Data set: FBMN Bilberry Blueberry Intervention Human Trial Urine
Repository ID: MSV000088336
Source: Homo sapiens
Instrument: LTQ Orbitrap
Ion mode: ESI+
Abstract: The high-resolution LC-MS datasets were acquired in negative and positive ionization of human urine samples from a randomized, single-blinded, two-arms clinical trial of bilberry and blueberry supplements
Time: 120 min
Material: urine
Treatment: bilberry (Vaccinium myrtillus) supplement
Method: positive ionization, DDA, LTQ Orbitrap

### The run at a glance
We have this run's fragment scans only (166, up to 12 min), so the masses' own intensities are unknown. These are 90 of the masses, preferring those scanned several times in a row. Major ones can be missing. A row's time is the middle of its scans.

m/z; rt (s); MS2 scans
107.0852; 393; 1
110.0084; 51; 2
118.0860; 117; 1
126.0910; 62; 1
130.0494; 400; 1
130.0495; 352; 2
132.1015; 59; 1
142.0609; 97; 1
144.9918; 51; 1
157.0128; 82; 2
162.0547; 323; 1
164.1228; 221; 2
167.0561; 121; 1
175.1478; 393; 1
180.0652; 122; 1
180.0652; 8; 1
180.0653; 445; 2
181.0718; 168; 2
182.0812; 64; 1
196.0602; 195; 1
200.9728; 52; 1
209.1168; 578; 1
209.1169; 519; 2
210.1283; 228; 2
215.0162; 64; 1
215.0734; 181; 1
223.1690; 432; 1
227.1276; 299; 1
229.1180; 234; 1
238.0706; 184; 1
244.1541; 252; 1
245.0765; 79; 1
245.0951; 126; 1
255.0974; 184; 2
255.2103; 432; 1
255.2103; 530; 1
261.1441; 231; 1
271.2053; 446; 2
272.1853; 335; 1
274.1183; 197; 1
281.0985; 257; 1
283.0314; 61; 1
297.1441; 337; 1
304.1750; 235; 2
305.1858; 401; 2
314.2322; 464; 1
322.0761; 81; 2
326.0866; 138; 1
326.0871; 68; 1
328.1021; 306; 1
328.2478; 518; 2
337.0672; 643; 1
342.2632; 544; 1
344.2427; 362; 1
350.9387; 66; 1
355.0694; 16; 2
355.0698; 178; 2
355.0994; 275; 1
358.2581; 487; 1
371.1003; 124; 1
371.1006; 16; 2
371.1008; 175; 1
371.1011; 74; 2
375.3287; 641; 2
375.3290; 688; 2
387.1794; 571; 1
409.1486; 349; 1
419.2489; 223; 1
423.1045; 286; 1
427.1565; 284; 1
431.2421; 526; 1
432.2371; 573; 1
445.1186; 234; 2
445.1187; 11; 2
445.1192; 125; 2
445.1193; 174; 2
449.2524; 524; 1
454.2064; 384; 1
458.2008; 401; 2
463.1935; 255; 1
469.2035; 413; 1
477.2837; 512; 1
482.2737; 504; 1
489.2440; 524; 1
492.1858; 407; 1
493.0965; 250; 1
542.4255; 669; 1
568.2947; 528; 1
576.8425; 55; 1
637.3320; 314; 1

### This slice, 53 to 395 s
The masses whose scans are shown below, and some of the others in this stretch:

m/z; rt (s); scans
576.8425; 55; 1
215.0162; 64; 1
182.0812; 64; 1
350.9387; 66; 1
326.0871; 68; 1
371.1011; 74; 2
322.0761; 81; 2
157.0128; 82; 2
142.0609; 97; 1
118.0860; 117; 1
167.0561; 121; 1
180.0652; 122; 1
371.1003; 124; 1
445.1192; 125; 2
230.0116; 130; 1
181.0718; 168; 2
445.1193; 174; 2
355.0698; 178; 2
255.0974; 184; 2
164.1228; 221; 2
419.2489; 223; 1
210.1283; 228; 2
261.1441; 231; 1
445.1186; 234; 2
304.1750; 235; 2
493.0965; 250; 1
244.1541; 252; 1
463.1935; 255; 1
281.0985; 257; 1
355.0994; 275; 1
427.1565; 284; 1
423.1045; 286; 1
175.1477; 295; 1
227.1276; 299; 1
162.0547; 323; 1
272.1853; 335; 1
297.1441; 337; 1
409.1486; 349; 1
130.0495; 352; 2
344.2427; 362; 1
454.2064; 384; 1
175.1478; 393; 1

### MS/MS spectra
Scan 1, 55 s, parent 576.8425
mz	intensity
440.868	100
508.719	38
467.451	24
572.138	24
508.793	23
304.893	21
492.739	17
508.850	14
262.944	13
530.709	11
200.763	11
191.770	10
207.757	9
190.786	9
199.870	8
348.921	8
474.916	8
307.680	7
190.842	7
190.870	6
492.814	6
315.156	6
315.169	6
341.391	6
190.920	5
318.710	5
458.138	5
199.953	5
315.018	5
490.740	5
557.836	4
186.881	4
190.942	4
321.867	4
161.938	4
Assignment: Reads as inorganic or metal-containing ion. Confidence 0.65.

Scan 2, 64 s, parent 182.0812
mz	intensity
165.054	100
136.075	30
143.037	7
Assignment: C9H12NO3+; most likely C9H11NO3 as [M+H]+. No structure assigned. Confidence 0.98.
Structure candidates for C9H11NO3 [M+H]+, most likely first:
2-[(2-hydroxyphenyl)methylamino]acetic acid, O=C(O)CNCc1ccccc1O: 0.36
Tyrosine, NC(Cc1ccc(O)cc1)C(=O)O: 0.16
something else: 0.48

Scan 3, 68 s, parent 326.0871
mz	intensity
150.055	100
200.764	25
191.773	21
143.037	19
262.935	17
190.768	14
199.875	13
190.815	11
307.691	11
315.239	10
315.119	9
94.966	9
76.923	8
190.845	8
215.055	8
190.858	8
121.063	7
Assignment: Best ion formula, uncertain: C14H16NO8+. A better scan would help confirm this.

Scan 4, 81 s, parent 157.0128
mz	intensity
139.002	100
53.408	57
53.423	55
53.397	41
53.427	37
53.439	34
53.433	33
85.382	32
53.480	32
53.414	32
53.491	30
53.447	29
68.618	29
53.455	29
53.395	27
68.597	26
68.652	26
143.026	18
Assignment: Ion formula C6H5O5+; adduct and structure open. A better scan would help confirm this. Much of the strong signal is not assigned to this ion.

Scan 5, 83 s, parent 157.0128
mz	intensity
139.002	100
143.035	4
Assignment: Ion formula C6H5O5+; adduct and structure open. Confidence 0.98.

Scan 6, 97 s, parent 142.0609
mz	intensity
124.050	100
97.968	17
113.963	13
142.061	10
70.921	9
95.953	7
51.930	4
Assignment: C5H8N3O2+; most likely C5H7N3O2 as [M+H]+. No structure assigned. Confidence 0.95.
Structure candidates for C5H7N3O2 [M+H]+, most likely first:
5-Hydroxymethylcytosine, Nc1[nH]c(=O)ncc1CO: 0.14
something else: 0.86

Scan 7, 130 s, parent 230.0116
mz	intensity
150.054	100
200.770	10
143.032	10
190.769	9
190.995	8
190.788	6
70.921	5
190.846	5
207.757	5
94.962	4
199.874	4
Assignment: Best ion formula, uncertain: C8H8NO5S+. Confidence 0.79.

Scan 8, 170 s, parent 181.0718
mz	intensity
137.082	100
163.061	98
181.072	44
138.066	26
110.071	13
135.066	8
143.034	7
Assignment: Level 2: Theobromine | C7H8N4O2 | [M+H]+ | Cn1cnc2c1c(O)nc(=O)n2C

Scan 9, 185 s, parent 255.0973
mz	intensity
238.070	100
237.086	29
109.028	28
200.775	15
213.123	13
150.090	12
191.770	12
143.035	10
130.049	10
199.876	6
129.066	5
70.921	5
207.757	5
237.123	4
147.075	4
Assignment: Ion formula C11H15N2O5+; adduct and structure open. Confidence 1.00. Class: Carboxylic acids and derivatives.

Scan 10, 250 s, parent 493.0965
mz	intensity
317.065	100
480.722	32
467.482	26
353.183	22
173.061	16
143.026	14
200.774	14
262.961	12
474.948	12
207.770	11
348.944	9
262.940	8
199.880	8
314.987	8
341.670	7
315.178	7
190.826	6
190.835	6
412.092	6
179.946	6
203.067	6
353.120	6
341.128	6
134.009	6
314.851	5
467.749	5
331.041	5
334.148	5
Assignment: Best ion formula, uncertain: C22H21O13+. Much of the strong signal is not assigned to this ion.

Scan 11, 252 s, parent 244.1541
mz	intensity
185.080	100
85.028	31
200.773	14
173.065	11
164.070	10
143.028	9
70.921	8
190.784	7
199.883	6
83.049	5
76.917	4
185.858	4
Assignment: Ion formula C12H22NO4+; adduct and structure open. Confidence 1.00. Class: Fatty Acyls.

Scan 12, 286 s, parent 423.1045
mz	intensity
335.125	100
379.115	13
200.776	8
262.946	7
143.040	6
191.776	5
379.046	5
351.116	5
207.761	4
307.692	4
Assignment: Ion formula C21H20NaO8+; adduct and structure open. Confidence 0.93.

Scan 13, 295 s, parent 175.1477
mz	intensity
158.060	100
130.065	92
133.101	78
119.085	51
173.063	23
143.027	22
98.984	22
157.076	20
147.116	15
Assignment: Ion formula C13H19+; adduct and structure open. A better scan would help confirm this. Much of the strong signal is not assigned to this ion.

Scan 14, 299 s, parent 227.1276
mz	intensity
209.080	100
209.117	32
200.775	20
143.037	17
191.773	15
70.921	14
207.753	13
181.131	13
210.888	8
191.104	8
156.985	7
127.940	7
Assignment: Best ion formula, uncertain: C12H19O4+. Much of the strong signal is not assigned to this ion.

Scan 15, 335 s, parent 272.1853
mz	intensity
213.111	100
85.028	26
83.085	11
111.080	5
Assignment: Ion formula C14H26NO4+; adduct and structure open. Confidence 1.00. Class: Fatty Acyls.

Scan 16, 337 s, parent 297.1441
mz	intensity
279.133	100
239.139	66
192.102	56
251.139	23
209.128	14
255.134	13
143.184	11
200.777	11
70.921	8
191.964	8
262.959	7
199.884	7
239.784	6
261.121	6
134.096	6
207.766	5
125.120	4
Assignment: C14H21N2O5+; most likely C14H20N2O5 as [M+H]+. No structure assigned. Confidence 0.90.

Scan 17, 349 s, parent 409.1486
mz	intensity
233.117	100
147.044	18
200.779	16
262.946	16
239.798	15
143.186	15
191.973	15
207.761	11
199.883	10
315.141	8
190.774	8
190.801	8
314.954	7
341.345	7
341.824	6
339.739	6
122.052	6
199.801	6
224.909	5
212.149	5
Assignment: Best ion formula, uncertain: C20H25O9+. Confidence 0.61.

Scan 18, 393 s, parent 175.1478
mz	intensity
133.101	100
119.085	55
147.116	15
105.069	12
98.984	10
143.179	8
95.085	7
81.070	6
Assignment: Ion formula C13H19+; adduct and structure open. Confidence 1.00.
Structure candidates for C13H20O [M+H-H2O]+, most likely first:
2,5,5-trimethyl-1,3,6,7-tetrahydronaphthalen-2-ol, CC1(O)CC=C2C(=CCCC2(C)C)C1: 0.12
CC1=CC2=CC(O)CC(C)(C)C2CC1 (in silico): 0.03
something else: 0.85

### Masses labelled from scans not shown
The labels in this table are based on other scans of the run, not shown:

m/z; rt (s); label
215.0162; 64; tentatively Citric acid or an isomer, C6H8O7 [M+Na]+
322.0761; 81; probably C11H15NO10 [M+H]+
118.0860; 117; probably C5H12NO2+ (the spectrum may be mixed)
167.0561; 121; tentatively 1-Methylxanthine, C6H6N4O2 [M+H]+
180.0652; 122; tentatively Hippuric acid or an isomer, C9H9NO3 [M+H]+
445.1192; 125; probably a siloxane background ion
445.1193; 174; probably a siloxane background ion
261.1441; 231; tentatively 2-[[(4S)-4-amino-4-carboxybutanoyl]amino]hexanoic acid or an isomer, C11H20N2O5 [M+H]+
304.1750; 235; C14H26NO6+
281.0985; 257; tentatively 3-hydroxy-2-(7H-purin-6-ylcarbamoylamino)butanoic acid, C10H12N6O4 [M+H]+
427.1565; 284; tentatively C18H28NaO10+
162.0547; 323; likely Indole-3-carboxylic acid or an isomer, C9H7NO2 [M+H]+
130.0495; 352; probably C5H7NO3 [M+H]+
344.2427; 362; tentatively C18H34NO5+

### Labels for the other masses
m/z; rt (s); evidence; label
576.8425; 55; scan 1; probably an inorganic or metal-containing ion
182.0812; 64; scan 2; probably C9H11NO3 [M+H]+
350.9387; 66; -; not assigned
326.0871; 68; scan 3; tentatively C14H16NO8+
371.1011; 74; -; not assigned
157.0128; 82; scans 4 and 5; probably C6H5O5+ (the spectrum may be mixed)
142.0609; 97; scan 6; probably C5H7N3O2 [M+H]+
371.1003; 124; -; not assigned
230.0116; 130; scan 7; tentatively C8H8NO5S+
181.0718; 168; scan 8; putatively Theobromine, C7H8N4O2 [M+H]+
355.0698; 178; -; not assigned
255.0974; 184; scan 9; C11H15N2O5+
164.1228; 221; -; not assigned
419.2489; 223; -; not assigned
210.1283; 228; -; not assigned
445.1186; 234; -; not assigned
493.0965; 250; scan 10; tentatively C22H21O13+ (the spectrum may be mixed)
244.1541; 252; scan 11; C12H22NO4+
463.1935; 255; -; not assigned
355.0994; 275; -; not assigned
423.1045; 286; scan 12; C21H20NaO8+
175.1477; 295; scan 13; probably C13H19+ (the spectrum may be mixed)
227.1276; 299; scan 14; tentatively C12H19O4+ (the spectrum may be mixed)
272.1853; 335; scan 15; C14H26NO4+
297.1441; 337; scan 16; probably C14H20N2O5 [M+H]+
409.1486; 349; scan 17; tentatively C20H25O9+
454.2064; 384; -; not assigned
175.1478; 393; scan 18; C13H19+